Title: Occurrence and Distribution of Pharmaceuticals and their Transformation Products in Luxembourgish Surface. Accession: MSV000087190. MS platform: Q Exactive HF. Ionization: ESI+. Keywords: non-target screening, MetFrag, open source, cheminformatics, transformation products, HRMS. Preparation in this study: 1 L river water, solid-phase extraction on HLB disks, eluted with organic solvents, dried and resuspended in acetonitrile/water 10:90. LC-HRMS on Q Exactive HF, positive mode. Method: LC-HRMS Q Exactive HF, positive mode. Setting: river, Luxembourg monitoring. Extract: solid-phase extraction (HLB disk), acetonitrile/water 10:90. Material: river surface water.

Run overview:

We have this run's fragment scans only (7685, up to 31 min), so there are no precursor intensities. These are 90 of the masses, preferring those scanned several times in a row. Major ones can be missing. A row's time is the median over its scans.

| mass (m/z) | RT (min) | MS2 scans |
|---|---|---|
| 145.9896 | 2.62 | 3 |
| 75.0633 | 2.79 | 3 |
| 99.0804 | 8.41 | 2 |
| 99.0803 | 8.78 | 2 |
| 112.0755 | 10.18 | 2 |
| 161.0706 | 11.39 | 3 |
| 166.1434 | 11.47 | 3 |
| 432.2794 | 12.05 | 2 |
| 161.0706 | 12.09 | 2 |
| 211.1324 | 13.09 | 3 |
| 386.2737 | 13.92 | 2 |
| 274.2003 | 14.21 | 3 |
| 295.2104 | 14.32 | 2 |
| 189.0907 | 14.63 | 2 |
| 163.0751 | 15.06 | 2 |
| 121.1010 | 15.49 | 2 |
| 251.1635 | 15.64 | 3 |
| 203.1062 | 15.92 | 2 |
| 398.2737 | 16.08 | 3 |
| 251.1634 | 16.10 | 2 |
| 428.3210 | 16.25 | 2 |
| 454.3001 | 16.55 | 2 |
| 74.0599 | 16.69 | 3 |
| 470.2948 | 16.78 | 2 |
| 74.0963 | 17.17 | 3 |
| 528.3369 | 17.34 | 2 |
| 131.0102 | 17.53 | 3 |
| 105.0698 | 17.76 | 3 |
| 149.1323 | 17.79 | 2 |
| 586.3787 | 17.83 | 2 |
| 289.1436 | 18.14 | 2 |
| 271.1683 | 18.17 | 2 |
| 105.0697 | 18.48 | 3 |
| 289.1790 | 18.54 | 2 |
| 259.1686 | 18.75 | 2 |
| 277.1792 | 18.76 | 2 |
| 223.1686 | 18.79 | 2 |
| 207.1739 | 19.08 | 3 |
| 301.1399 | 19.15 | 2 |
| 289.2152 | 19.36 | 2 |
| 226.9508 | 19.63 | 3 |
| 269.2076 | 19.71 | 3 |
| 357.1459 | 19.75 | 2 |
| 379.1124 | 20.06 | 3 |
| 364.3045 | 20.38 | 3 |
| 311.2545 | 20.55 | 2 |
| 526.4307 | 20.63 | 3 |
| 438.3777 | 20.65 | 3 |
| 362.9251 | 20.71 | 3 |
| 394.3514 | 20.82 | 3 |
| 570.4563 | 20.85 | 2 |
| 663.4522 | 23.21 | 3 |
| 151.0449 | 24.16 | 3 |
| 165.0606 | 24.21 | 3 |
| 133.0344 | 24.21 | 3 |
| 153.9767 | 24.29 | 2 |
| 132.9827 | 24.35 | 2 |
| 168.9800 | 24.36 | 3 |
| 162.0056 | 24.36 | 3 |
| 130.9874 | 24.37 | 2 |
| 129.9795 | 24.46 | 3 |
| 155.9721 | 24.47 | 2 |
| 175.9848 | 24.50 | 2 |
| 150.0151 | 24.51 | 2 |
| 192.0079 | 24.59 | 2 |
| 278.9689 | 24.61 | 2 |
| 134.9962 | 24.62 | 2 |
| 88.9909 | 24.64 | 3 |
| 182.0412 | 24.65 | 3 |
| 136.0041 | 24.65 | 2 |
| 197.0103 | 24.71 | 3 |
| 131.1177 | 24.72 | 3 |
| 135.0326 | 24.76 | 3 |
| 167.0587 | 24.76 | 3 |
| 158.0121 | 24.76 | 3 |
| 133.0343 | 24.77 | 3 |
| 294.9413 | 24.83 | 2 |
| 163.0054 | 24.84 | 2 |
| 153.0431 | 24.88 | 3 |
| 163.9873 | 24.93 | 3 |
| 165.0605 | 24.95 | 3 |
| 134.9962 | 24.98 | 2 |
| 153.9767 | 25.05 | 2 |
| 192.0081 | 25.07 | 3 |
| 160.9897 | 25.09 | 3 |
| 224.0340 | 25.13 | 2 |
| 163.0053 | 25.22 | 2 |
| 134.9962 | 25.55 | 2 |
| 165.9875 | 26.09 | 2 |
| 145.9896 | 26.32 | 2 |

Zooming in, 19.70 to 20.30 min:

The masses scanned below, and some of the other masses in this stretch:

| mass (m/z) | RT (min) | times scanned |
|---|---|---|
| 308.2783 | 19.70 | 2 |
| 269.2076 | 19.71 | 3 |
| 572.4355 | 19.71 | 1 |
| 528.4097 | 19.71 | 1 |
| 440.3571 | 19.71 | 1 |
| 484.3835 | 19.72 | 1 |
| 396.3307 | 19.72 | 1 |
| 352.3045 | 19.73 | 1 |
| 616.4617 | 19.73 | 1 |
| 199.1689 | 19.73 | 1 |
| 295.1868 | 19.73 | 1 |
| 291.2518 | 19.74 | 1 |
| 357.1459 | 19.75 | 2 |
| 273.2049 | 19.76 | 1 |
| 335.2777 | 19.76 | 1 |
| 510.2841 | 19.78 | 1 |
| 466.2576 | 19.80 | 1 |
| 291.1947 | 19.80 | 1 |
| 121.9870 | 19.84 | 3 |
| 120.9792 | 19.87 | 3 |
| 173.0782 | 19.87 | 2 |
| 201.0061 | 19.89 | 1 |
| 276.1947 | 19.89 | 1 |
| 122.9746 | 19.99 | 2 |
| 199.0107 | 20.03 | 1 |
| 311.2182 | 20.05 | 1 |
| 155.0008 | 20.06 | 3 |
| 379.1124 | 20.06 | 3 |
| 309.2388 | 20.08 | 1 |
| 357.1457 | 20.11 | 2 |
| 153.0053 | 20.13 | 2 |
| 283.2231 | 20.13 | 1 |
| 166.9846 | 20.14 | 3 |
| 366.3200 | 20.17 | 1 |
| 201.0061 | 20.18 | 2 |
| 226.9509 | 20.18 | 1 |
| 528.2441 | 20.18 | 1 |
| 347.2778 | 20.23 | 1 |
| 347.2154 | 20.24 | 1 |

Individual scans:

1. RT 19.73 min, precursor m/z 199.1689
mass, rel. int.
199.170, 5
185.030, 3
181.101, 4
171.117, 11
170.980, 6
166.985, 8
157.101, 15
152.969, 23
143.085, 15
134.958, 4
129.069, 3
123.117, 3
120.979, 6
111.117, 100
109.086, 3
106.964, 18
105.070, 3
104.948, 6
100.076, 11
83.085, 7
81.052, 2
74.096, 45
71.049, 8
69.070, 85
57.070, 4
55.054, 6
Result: C12H23O2+; most likely C12H22O2 as [M+H]+. No structure assigned. Estimated probability 0.91.
Peak assignments:
- 199.170 C12H23O2+ precursor
- 111.117 C8H15+ loss of C4H8O2
- 83.085 C6H11+
- 71.049 C4H7O+
- 69.070 C5H9+
- 55.054 C4H7+

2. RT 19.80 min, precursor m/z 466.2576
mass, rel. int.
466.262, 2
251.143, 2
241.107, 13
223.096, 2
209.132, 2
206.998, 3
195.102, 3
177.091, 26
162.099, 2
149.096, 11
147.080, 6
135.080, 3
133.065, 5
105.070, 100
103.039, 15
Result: C28H36NO5+; most likely C28H32O5 as [M+NH4]+. No structure assigned. Estimated probability 0.86.
Peak assignments:
- 466.262 C28H36NO5+ precursor
- 241.107 C12H17O5+
- 177.091 C11H13O2+
- 149.096 C10H13O+
- 147.080 C10H11O+
- 133.065 C9H9O+
- 105.070 C8H9+
- 103.039 C4H7O3+

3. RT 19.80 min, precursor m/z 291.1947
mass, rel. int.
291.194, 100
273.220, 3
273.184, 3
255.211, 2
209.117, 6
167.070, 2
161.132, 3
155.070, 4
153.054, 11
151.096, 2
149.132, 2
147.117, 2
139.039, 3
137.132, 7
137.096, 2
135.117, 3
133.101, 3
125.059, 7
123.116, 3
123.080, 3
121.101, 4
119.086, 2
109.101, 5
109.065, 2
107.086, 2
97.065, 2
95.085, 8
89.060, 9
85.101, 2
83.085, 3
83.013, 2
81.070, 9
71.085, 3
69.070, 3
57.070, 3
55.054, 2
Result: C18H27O3+; most likely C18H26O3 as [M+H]+. No structure assigned. Estimated probability 0.85.
Peak assignments:
- 291.194 C18H27O3+ precursor
- 273.184 C18H25O2+ loss of H2O
- 209.117 C12H17O3+ loss of C6H10
- 167.070 C9H11O3+
- 161.132 C12H17+
- 155.070 C8H11O3+
- 153.054 C8H9O3+
- 149.132 C11H17+
- 147.117 C11H15+
- 139.039 C7H7O3+
- 137.132 C10H17+
- 137.096 C9H13O+
- 135.117 C10H15+
- 133.101 C10H13+
- 125.059 C7H9O2+
- 123.116 C9H15+
- 123.080 C8H11O+
- 121.101 C9H13+
- 119.086 C9H11+
- 109.101 C8H13+
- 109.065 C7H9O+
- 107.086 C8H11+
- 97.065 C6H9O+
- 95.085 C7H11+
- 85.101 C6H13+
- 83.085 C6H11+
- 83.013 C4H3O2+
- 81.070 C6H9+
- 71.085 C5H11+
- 69.070 C5H9+
- 57.070 C4H9+
- 55.054 C4H7+

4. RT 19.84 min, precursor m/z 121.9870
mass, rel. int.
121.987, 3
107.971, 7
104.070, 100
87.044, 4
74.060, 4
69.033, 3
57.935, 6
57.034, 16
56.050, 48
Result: Unassigned.

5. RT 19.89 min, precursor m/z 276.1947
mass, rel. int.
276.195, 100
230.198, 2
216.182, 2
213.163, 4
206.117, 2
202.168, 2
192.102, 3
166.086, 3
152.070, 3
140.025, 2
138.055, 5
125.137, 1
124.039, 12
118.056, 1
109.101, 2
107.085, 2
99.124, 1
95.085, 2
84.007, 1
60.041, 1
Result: C17H26NO2+; most likely C17H25NO2 as [M+H]+. No structure assigned. Estimated probability 0.79.
Candidates for C17H25NO2 [M+H]+, with the chance of each:
- CCC1C2c3c(cc[nH]c3=O)OC1(C)CC(C)CC2C: 17%
- CCC1Oc2cc[nH]c(=O)c2C2C(C)CC(C)CC12C: 11%
- Menthyl anthranilate, CC1CCC(C(C)C)C(OC(=O)c2ccccc2N)C1: 3%
- something else: 69%
Peak assignments:
- 276.195 C17H26NO2+ precursor
- 213.163 C16H21+ loss of CH5NO2
- 206.117 C12H16NO2+ loss of C5H10
- 192.102 C11H14NO2+ loss of C6H12
- 166.086 C9H12NO2+
- 152.070 C8H10NO2+
- 138.055 C7H8NO2+
- 124.039 C6H6NO2+
- 109.101 C8H13+
- 107.085 C8H11+
- 95.085 C7H11+
- 84.007 C3H2NO2+

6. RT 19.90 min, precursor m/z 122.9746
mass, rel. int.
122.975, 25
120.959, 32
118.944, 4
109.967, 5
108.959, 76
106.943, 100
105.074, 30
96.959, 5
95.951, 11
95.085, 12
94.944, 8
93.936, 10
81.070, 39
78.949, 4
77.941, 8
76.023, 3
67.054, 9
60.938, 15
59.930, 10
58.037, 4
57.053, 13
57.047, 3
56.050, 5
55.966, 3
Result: Reads as inorganic or metal-containing ion. Estimated probability 0.80.

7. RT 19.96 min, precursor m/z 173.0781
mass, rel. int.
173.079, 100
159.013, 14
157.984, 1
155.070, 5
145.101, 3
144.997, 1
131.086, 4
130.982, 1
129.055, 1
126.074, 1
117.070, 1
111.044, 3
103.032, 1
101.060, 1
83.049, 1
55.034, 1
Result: Tentative composition C6H14NaO4+. This ion alone may not settle the call.

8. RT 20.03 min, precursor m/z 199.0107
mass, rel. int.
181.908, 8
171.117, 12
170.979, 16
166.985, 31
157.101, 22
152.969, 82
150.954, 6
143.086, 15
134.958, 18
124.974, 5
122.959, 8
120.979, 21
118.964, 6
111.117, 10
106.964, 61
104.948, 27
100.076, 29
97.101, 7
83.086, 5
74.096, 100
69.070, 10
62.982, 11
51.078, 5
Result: Reads as nickel adduct ion (NiC4H13O5+). Estimated probability 0.73.

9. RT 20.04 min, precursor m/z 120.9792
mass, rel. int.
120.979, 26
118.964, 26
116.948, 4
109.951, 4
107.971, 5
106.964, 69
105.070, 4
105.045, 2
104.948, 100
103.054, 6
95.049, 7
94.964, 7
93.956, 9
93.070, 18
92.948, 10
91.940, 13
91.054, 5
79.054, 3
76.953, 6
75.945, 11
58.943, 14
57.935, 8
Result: Reads as inorganic or metal-containing ion. Estimated probability 0.80.

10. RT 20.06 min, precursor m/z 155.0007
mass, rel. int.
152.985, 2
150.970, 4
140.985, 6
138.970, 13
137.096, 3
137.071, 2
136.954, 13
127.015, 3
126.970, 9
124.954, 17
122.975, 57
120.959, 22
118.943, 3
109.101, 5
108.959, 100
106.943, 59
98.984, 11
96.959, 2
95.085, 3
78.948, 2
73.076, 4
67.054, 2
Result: Losses from the precursor: CH4O to 122.975, C2H6O to 108.959.

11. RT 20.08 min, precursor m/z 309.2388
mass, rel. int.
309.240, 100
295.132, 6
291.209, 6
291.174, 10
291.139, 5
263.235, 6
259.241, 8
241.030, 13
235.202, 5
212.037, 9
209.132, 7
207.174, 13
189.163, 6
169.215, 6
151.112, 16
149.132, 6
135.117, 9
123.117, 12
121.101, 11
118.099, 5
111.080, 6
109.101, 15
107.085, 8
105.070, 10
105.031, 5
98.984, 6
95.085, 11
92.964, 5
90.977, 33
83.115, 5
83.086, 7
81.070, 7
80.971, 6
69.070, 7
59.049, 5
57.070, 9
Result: Fragments with one fitting formula: 109.101 C8H13+, 107.085 C8H11+, 105.070 C8H9+, 95.085 C7H11+, 83.086 C6H11+, 81.070 C6H9+, 69.070 C5H9+, 59.049 C3H7O+, 57.070 C4H9+.

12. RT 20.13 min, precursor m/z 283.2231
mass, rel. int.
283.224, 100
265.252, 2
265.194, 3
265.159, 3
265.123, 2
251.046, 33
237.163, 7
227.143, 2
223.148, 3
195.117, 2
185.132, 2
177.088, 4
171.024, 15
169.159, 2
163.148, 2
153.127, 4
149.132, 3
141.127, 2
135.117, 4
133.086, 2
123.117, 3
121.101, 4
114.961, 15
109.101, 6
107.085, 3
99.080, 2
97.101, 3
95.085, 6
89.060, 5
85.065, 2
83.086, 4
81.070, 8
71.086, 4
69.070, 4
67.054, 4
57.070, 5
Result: Fragments with one fitting formula: 89.060 C4H9O2+, 83.086 C6H11+, 81.070 C6H9+, 71.086 C5H11+, 69.070 C5H9+, 67.054 C5H7+, 57.070 C4H9+. Commonly read as 89.060 (polyethylene glycol unit), though other structures fit.

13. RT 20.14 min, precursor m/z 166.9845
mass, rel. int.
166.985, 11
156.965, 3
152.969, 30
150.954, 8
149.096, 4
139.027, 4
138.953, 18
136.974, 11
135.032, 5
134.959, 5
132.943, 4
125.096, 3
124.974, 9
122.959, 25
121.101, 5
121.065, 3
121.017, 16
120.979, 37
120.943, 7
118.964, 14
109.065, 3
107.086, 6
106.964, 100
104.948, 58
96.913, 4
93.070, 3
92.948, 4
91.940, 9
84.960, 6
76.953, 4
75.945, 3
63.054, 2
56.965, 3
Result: Reads as inorganic or metal-containing ion. Estimated probability 0.80.

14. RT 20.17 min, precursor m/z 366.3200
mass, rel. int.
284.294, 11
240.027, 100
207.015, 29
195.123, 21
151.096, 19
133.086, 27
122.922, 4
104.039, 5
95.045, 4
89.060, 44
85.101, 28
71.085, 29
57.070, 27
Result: Ion formula C19H44NO5+; adduct and structure open. Estimated probability 0.94. Class: Organooxygen compounds.
Peak assignments:
- 284.294 C18H38NO+
- 195.123 C8H19O5+
- 151.096 C6H15O4+
- 85.101 C6H13+
- 71.085 C5H11+
- 57.070 C4H9+

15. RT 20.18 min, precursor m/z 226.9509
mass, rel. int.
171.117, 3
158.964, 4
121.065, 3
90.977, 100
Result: Reads as salt cluster ion. Estimated probability 0.97.

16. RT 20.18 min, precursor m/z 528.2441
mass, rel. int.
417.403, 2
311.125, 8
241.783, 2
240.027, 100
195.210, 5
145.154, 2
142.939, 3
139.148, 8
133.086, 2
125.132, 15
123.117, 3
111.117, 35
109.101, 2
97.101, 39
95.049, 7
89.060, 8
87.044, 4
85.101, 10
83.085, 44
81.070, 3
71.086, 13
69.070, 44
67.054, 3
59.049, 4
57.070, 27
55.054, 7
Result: Tentative composition C26H42NO6S2+. Estimated probability 0.51.
Peak assignments:
- 195.210 C14H27+
- 139.148 C10H19+
- 125.132 C9H17+
- 111.117 C8H15+
- 97.101 C7H13+
- 95.049 C6H7O+
- 87.044 C4H7O2+
- 85.101 C6H13+
- 83.085 C6H11+
- 71.086 C5H11+
- 69.070 C5H9+
- 59.049 C3H7O+
- 57.070 C4H9+
- 55.054 C4H7+

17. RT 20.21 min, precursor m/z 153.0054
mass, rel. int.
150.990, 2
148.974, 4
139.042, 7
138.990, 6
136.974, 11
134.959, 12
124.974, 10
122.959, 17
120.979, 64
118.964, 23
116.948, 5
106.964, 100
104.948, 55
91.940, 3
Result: Reads as inorganic or metal-containing ion. Estimated probability 0.80.

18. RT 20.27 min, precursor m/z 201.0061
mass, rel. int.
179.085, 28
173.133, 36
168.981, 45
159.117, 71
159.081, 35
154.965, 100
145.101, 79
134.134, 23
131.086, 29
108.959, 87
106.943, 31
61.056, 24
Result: Losses from the precursor: CH4O to 168.981, C2H6O to 154.965.

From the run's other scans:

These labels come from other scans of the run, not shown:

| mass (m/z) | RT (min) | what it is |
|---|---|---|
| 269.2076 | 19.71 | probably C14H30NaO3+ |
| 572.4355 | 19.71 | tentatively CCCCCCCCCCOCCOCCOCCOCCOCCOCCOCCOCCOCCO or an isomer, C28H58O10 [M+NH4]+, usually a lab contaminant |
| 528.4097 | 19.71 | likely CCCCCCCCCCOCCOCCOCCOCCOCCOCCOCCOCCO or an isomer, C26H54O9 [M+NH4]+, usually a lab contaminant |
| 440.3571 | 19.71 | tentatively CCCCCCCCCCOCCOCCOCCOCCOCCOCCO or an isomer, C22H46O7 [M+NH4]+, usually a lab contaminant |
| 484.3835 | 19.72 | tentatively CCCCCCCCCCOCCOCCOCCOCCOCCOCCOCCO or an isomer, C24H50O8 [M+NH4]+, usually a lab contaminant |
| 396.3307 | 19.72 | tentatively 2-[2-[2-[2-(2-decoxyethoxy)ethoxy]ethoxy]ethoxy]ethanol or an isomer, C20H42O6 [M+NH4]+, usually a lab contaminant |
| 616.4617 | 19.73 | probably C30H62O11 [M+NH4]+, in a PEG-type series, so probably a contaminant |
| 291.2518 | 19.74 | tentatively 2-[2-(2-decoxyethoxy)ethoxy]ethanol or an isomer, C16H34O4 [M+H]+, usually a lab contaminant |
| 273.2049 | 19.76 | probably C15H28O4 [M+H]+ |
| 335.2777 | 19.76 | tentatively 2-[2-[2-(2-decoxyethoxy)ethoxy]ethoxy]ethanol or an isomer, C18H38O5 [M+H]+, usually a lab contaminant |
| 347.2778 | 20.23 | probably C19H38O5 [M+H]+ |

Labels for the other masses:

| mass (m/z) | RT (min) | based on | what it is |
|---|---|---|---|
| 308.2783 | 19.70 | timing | probably [M+NH4]+ of the molecule that gives 291.2518 (tentatively 2-[2-(2-decoxyethoxy)ethoxy]ethanol or an isomer), usually a lab contaminant |
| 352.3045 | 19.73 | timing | probably [M+NH4]+ of the molecule that gives 335.2777 (C18H38O5), usually a lab contaminant |
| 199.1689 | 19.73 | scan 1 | probably C12H22O2 [M+H]+ |
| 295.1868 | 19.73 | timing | probably [M+Na]+ of the molecule that gives 273.2049 (C15H28O4) |
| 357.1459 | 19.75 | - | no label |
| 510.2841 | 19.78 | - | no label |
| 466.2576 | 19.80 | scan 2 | probably C28H32O5 [M+NH4]+ |
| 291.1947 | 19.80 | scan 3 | probably C18H26O3 [M+H]+ |
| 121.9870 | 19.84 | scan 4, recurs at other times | no label (perhaps background, or a peak's tail) |
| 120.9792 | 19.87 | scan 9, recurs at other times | probably an inorganic or metal-containing ion (perhaps background, or a peak's tail) |
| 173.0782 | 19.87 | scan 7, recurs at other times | tentatively C6H14NaO4+ (perhaps background, or a peak's tail) |
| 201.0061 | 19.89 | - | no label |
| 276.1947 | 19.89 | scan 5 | probably C17H25NO2 [M+H]+ |
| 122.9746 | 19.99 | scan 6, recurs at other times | probably an inorganic or metal-containing ion (perhaps background, or a peak's tail) |
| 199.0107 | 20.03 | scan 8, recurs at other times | probably a nickel adduct ion (perhaps background, or a peak's tail) |
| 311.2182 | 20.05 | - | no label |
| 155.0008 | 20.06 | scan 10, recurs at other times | no label (perhaps background, or a peak's tail) |
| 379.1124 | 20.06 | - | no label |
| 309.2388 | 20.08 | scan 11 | no label |
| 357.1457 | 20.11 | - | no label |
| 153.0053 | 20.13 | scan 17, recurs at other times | probably an inorganic or metal-containing ion (perhaps background, or a peak's tail) |
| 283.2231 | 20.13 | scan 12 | no label |
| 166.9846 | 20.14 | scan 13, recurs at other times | probably an inorganic or metal-containing ion (perhaps background, or a peak's tail) |
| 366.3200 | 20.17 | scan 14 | C19H44NO5+ |
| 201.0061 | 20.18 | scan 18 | no label |
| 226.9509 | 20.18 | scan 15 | probably a salt cluster ion |
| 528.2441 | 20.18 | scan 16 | tentatively C26H42NO6S2+ |
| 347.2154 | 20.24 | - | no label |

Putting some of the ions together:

- At 19.74 min, 2 masses probably come from one molecule, tentatively 2-[2-(2-decoxyethoxy)ethoxy]ethanol or an isomer (C16H34O4), usually a lab contaminant: 291.2518 [M+H]+ and 308.2783 [M+NH4]+.
- At 19.76 min, 2 masses probably come from one molecule, C15H28O4: 273.2049 [M+H]+ and 295.1868 [M+Na]+.
- At 19.76 min, 2 masses probably come from one molecule, tentatively 2-[2-[2-(2-decoxyethoxy)ethoxy]ethoxy]ethanol or an isomer (C18H38O5), usually a lab contaminant: 335.2777 [M+H]+ and 352.3045 [M+NH4]+.